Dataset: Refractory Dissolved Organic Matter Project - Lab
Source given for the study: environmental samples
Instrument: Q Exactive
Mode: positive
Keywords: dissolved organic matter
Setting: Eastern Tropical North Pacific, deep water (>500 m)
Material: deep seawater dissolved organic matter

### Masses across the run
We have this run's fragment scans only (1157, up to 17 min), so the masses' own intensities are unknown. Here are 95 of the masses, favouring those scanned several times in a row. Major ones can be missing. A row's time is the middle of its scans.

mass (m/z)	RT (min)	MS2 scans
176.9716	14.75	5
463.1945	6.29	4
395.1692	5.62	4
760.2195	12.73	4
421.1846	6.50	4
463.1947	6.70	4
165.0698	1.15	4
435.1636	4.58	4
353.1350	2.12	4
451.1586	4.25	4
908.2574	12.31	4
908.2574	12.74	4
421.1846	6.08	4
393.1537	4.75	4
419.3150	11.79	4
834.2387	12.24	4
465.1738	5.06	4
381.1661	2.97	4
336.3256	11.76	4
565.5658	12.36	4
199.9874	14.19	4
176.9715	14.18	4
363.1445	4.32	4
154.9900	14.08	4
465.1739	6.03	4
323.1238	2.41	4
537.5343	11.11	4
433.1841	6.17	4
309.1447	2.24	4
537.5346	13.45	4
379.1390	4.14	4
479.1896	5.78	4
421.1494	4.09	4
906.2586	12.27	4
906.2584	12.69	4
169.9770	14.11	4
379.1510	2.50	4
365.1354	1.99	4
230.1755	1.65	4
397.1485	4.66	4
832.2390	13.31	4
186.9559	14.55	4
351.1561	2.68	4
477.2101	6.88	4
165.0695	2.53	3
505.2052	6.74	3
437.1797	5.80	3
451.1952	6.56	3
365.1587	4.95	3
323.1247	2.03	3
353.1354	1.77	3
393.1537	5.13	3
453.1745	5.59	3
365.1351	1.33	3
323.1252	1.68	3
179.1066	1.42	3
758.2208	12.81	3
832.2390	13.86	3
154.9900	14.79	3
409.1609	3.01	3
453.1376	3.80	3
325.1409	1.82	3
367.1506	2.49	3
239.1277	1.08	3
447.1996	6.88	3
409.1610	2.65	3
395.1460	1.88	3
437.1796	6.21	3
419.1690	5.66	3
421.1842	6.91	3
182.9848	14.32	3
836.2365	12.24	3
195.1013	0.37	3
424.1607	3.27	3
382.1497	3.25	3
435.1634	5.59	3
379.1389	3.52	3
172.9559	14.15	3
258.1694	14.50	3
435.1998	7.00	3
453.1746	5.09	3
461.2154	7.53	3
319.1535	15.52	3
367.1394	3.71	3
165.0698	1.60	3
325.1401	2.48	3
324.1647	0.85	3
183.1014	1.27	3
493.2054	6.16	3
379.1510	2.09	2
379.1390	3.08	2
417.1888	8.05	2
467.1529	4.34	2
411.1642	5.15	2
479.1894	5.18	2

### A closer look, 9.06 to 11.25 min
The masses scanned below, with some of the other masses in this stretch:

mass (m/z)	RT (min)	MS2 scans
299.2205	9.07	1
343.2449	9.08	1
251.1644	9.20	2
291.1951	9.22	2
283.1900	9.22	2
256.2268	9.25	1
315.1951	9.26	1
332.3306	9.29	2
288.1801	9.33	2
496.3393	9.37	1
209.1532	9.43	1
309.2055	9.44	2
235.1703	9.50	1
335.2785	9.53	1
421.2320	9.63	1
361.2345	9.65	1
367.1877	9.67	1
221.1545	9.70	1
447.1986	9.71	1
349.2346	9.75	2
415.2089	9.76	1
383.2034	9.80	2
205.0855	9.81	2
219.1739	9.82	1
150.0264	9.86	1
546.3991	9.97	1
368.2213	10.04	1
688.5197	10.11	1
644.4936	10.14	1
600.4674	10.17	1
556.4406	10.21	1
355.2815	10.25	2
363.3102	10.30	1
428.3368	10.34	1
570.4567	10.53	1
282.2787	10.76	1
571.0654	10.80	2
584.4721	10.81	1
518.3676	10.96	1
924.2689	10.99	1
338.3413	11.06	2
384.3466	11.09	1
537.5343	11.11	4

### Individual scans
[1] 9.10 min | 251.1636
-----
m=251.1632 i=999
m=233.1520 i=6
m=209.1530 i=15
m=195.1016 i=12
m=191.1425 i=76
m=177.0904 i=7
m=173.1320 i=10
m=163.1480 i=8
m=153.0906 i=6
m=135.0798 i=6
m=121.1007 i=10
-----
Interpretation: Ion C15H23O3+, likely [M+H]+ of C15H22O3; structure open. (p = 0.89).
Peaks: 251.1632 = precursor | 233.1520 = C15H21O2+ (loss of H2O) | 209.1530 = C13H21O2+ (loss of C2H2O) | 195.1016 = C11H15O3+ (loss of C4H8) | 191.1425 = C13H19O+ (loss of C2H4O2) | 177.0904 = C11H13O2+ (loss of C4H10O) | 173.1320 = C13H17+ (loss of C2H6O3) | 163.1480 = C12H19+ (loss of C3H4O3) | 153.0906 = C9H13O2+ (loss of C6H10O) | 135.0798 = C9H11O+ | 121.1007 = C9H13+

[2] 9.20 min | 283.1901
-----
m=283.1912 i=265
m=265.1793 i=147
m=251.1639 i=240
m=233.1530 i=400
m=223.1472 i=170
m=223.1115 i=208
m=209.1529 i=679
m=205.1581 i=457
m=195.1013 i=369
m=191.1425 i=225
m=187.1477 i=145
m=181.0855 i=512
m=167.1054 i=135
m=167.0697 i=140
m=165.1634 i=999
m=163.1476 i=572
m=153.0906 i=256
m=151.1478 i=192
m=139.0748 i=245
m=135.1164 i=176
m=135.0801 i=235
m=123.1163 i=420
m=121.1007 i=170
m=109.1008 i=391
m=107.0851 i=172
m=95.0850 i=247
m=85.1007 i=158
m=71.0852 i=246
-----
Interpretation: Ion C16H27O4+, likely [M+H]+ of C16H26O4; structure open. (p = 0.85).
Peaks: 283.1912 = precursor | 265.1793 = C16H25O3+ (loss of H2O) | 251.1639 = C15H23O3+ (loss of CH4O) | 233.1530 = C15H21O2+ | 209.1529 = C13H21O2+ (loss of C3H6O2) | 205.1581 = C14H21O+ (loss of C2H6O3) | 195.1013 = C11H15O3+ (loss of C5H12O) | 191.1425 = C13H19O+ (loss of C3H8O3) | 187.1477 = C14H19+ | 181.0855 = C10H13O3+ | 167.1054 = C10H15O2+ | 167.0697 = C9H11O3+ | 165.1634 = C12H21+ | 163.1476 = C12H19+ | 153.0906 = C9H13O2+ | 151.1478 = C11H19+ | 139.0748 = C8H11O2+ | 135.1164 = C10H15+ | 135.0801 = C9H11O+ | 123.1163 = C9H15+ | 121.1007 = C9H13+ | 109.1008 = C8H13+ | 107.0851 = C8H11+ | 95.0850 = C7H11+ | 85.1007 = C6H13+ | 71.0852 = C5H11+

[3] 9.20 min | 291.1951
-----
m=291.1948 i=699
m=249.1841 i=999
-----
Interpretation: Ion formula C18H27O3+; adduct and structure open. This scan alone may not settle the call. (p = 0.96).
Peaks: 291.1948 = precursor | 249.1841 = C16H25O2+ (loss of C2H2O)

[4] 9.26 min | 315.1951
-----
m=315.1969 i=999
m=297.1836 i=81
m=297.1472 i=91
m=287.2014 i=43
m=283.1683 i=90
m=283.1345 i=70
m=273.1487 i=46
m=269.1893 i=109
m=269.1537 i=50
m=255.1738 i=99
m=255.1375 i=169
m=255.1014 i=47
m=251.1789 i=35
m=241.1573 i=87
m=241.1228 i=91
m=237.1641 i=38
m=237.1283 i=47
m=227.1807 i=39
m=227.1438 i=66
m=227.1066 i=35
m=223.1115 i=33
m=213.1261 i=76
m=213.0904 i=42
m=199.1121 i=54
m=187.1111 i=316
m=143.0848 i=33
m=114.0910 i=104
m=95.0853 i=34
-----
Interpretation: Neutral losses: H2O to 297.1836, CH4O to 283.1683, CH2O2 to 269.1893, C2H4O2 to 255.1738. Low-mass fragments fit 143.0848 C11H11+, 114.0910 C6H12NO+, 95.0853 C7H11+. No formula scored well. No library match.

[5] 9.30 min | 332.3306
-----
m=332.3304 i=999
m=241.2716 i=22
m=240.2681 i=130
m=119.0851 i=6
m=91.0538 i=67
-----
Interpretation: [M]+ of C23H42N: Benzyl-dimethyl-tetradecylammonium, CCCCCCCCCCCCCC[N+](C)(C)Cc1ccccc1, or an isomer much like it. (p = 0.97).
Peaks: 332.3304 = precursor | 240.2681 = C16H34N+ (loss of C7H8) | 119.0851 = C9H11+ | 91.0538 = C7H7+

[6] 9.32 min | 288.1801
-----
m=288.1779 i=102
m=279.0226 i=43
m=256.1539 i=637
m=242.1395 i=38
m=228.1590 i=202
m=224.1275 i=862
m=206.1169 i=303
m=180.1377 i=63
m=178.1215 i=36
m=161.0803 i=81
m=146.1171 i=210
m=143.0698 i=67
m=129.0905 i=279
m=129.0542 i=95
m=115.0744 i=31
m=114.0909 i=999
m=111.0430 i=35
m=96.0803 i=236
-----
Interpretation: Ion C14H26NO5+, likely [M+H]+ of C14H25NO5; structure open. (p = 1.00).
Structure candidates for C14H25NO5 [M+H]+, most likely first: COC(=O)CCCCCNC(=O)CCCCCC(=O)O (in silico): 0.10 | COC(=O)CCCCCNC(=O)CCCCC(=O)OC (in silico): 0.05 | something else: 0.85
Peaks: 288.1779 = precursor | 256.1539 = C13H22NO4+ (loss of CH4O) | 228.1590 = C12H22NO3+ (loss of C2H4O2) | 224.1275 = C12H18NO3+ | 206.1169 = C12H16NO2+ | 180.1377 = C11H18NO+ | 161.0803 = C7H13O4+ | 146.1171 = C7H16NO2+ | 143.0698 = C7H11O3+ | 129.0905 = C7H13O2+ | 129.0542 = C6H9O3+ | 114.0909 = C6H12NO+ | 96.0803 = C6H10N+

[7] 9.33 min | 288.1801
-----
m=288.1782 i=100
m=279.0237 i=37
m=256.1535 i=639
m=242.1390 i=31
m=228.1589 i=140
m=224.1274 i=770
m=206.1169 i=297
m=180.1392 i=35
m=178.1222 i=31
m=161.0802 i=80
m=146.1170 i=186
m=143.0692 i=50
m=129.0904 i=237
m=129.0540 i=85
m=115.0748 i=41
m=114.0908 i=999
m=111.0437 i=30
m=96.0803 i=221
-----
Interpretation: Ion C14H26NO5+, likely [M+H]+ of C14H25NO5; structure open. (p = 1.00).
Structure candidates for C14H25NO5 [M+H]+, most likely first: COC(=O)CCCCCNC(=O)CCCCCC(=O)O (in silico): 0.10 | COC(=O)CCCCCNC(=O)CCCCC(=O)OC (in silico): 0.05 | something else: 0.85
Peaks: 288.1782 = precursor | 256.1535 = C13H22NO4+ (loss of CH4O) | 228.1589 = C12H22NO3+ (loss of C2H4O2) | 224.1274 = C12H18NO3+ | 206.1169 = C12H16NO2+ | 161.0802 = C7H13O4+ | 146.1170 = C7H16NO2+ | 143.0692 = C7H11O3+ | 129.0904 = C7H13O2+ | 129.0540 = C6H9O3+ | 115.0748 = C6H11O2+ | 114.0908 = C6H12NO+ | 96.0803 = C6H10N+

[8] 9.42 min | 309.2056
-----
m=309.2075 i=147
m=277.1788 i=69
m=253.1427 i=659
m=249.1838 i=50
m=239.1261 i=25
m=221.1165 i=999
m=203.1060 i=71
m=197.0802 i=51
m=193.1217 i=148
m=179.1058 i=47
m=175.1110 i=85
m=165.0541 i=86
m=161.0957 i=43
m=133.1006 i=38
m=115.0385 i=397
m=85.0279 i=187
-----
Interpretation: Ion formula C18H29O4+; adduct and structure open. (p = 0.99).
Peaks: 309.2075 = precursor | 277.1788 = C17H25O3+ (loss of CH4O) | 253.1427 = C14H21O4+ (loss of C4H8) | 249.1838 = C16H25O2+ (loss of C2H4O2) | 221.1165 = C13H17O3+ (loss of C5H12O) | 197.0802 = C10H13O4+ | 193.1217 = C12H17O2+ | 179.1058 = C11H15O2+ | 175.1110 = C12H15O+ | 165.0541 = C9H9O3+ | 161.0957 = C11H13O+ | 115.0385 = C5H7O3+ | 85.0279 = C4H5O2+

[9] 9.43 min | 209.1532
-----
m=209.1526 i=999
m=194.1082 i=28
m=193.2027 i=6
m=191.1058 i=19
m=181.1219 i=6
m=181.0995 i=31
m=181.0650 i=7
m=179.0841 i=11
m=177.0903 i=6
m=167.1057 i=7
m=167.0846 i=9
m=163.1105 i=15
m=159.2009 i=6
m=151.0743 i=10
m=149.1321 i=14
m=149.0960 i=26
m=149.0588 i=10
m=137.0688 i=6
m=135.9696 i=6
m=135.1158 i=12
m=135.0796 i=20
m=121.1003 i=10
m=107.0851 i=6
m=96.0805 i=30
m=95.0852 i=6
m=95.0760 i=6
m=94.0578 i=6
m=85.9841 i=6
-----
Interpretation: Ion C13H21O2+, likely [M+H]+ of C13H20O2; structure open.

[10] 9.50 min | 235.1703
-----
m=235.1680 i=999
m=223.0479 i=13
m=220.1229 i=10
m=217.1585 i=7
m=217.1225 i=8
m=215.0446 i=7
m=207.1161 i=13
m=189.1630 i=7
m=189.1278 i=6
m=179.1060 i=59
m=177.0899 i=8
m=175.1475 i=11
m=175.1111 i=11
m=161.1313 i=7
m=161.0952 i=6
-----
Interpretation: Neutral losses: H2O to 217.1585, C2H6O to 189.1278. No formula scored well. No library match.

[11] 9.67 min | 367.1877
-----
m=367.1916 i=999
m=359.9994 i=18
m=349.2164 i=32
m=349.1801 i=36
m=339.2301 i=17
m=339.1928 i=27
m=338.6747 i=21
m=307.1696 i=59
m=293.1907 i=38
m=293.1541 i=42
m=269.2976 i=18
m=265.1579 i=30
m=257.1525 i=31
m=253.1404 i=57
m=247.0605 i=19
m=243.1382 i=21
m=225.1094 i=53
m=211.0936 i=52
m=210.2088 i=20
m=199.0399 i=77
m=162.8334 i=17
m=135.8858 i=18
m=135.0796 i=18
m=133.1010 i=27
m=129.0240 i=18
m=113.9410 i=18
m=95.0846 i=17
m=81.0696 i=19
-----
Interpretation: Neutral losses: CO to 339.1928. Low-mass fragments fit 135.0796 C9H11O+, 133.1010 C10H13+, 95.0846 C7H11+, 81.0696 C6H9+. No formula scored well. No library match.

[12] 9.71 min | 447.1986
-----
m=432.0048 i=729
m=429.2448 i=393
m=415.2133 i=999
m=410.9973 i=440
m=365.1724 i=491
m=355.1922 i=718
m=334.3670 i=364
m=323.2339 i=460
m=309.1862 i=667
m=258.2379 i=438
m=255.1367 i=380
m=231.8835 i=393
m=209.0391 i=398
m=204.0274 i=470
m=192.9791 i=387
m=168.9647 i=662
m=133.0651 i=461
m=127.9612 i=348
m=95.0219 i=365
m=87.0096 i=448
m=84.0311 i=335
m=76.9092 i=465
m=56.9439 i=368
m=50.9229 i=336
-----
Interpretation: Best ion formula, uncertain: C22H32NaO8+. This scan alone may not settle the call.

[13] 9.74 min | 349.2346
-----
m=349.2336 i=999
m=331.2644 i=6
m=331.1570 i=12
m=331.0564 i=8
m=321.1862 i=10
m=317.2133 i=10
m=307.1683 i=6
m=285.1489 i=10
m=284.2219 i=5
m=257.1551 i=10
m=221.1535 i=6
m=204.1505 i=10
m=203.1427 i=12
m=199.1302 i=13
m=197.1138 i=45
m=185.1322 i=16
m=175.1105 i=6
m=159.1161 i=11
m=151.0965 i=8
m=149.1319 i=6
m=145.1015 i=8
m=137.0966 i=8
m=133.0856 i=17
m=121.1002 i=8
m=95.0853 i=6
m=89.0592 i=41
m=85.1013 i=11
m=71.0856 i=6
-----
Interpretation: Best ion formula, uncertain: C19H34NaO4+. This scan alone may not settle the call. (p = 0.72).
Peaks: 349.2336 = precursor | 221.1535 = C14H21O2+ | 199.1302 = C9H20NaO3+ | 197.1138 = C9H18NaO3+ | 185.1322 = C14H17+ | 175.1105 = C12H15O+ | 159.1161 = C12H15+ | 151.0965 = C6H15O4+ | 149.1319 = C11H17+ | 121.1002 = C9H13+ | 95.0853 = C7H11+ | 85.1013 = C6H13+ | 71.0856 = C5H11+

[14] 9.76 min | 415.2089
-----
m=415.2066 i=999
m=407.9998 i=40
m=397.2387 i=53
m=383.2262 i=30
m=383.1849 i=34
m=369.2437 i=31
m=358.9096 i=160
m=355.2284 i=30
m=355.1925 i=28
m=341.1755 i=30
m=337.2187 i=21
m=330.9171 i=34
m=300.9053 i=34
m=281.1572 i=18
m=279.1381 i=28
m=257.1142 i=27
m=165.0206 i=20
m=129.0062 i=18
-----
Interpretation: Best ion formula, uncertain: C22H32NaO6+. This scan alone may not settle the call.

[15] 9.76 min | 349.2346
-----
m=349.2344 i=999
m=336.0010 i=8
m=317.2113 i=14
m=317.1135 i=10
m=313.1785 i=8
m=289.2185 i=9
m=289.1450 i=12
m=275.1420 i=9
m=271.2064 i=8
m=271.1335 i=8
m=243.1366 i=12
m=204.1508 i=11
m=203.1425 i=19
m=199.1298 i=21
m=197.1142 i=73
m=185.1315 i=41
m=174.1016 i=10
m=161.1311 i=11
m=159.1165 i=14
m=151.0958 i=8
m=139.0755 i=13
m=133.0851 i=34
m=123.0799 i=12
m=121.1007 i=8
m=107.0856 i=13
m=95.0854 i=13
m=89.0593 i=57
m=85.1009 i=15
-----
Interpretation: Best ion formula, uncertain: C19H34NaO4+. This scan alone may not settle the call. (p = 0.68).
Peaks: 349.2344 = precursor | 199.1298 = C9H20NaO3+ | 197.1142 = C9H18NaO3+ | 185.1315 = C14H17+ | 161.1311 = C12H17+ | 159.1165 = C12H15+ | 151.0958 = C6H15O4+ | 139.0755 = C8H11O2+ | 123.0799 = C8H11O+ | 121.1007 = C9H13+ | 107.0856 = C8H11+ | 95.0854 = C7H11+ | 85.1009 = C6H13+

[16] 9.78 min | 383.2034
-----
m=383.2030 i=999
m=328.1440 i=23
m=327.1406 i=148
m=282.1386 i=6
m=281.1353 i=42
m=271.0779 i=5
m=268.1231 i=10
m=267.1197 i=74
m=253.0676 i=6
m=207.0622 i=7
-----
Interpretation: [M+Na]+ of C18H32O7, probably Tributyl citrate, CCCCOC(=O)CC(O)(CC(=O)OCCCC)C(=O)OCCCC. (p = 0.86).
Structure candidates for C18H32O7 [M+Na]+, most likely first: Tributyl citrate, CCCCOC(=O)CC(O)(CC(=O)OCCCC)C(=O)OCCCC: 0.86 | tris(2-methylpropyl) 2-hydroxypropane-1,2,3-tricarboxylate, CC(C)COC(=O)CC(O)(CC(=O)OCC(C)C)C(=O)OCC(C)C: 0.06 | something else: 0.08
Peaks: 383.2030 = precursor | 327.1406 = C14H24NaO7+ (loss of C4H8) | 281.1353 = C13H22NaO5+ | 267.1197 = C12H20NaO5+ | 253.0676 = C10H14NaO6+ | 207.0622 = C9H12NaO4+

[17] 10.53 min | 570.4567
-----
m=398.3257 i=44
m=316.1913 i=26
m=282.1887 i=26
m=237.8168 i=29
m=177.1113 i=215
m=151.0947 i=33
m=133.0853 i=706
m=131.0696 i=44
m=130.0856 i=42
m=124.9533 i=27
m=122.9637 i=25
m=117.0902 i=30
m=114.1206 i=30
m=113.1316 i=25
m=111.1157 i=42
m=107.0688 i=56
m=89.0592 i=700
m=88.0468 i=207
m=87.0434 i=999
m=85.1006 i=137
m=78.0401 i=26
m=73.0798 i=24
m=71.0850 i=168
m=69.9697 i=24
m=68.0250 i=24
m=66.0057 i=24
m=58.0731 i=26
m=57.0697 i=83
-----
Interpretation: Best ion formula, uncertain: C29H64NO9+. Another ion of the same compound would help confirm this. (p = 0.76).
Peaks: 177.1113 = C8H17O4+ | 133.0853 = C6H13O3+ | 131.0696 = C6H11O3+ | 111.1157 = C8H15+ | 107.0688 = C4H11O3+ | 89.0592 = C4H9O2+ | 87.0434 = C4H7O2+ | 85.1006 = C6H13+ | 71.0850 = C5H11+ | 57.0697 = C4H9+

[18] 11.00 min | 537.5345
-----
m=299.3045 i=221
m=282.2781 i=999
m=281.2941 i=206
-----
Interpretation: [M+H]+ of C34H68N2O2; probably N-[2-(hexadecanoylamino)ethyl]hexadecanamide, CCCCCCCCCCCCCCCC(=O)NCCNC(=O)CCCCCCCCCCCCCCC or a near isomer. (p = 0.73). Likely class: Fatty Acyls.
Peaks: 299.3045 = C18H39N2O+ | 282.2781 = C18H36NO+ | 281.2941 = C18H37N2+

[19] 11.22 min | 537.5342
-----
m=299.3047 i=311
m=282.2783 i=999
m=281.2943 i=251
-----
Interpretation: [M+H]+ of C34H68N2O2; probably N-[2-(hexadecanoylamino)ethyl]hexadecanamide, CCCCCCCCCCCCCCCC(=O)NCCNC(=O)CCCCCCCCCCCCCCC or a near isomer. (p = 0.73). Likely class: Fatty Acyls.
Peaks: 299.3047 = C18H39N2O+ | 282.2783 = C18H36NO+ | 281.2943 = C18H37N2+

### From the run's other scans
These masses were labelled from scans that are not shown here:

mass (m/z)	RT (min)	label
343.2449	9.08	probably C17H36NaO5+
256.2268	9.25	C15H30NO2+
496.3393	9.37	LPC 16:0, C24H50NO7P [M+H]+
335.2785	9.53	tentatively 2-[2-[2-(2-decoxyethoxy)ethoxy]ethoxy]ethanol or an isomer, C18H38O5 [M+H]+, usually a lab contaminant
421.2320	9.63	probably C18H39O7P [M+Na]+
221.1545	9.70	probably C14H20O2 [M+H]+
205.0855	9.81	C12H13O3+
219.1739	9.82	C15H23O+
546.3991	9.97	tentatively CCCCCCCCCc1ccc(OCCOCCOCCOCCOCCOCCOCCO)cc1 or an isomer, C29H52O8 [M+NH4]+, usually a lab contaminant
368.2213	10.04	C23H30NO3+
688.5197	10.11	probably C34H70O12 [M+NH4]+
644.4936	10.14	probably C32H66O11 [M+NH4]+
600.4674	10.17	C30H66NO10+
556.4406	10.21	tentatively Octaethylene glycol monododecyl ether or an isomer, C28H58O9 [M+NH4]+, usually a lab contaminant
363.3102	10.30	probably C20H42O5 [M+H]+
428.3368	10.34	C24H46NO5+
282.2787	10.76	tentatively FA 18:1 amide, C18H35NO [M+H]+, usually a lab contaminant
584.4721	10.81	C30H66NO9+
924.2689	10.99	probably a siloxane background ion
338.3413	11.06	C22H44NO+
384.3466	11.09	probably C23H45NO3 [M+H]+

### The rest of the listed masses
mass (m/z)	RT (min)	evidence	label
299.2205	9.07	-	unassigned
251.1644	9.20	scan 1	probably C15H22O3 [M+H]+
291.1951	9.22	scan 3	probably C18H27O3+
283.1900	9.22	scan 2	probably C16H26O4 [M+H]+
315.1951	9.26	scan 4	unassigned
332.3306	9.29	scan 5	Benzyl-dimethyl-tetradecylammonium or an isomer, C23H42N [M]+, usually a lab contaminant
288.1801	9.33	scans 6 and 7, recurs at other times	probably C14H25NO5 [M+H]+ (perhaps background, or a peak's tail)
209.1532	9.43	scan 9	probably C13H20O2 [M+H]+
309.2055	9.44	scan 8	C18H29O4+
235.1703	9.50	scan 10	unassigned
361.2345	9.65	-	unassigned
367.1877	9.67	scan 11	unassigned
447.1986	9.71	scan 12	tentatively C22H32NaO8+
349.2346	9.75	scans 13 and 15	tentatively C19H34NaO4+
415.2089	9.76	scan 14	tentatively C22H32NaO6+
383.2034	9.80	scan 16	likely Tributyl citrate, C18H32O7 [M+Na]+, usually a lab contaminant
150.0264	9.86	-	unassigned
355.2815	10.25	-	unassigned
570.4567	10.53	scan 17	tentatively C29H64NO9+
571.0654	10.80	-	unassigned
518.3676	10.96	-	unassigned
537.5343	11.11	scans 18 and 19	likely N-[2-(hexadecanoylamino)ethyl]hexadecanamide or an isomer, C34H68N2O2 [M+H]+, usually a lab contaminant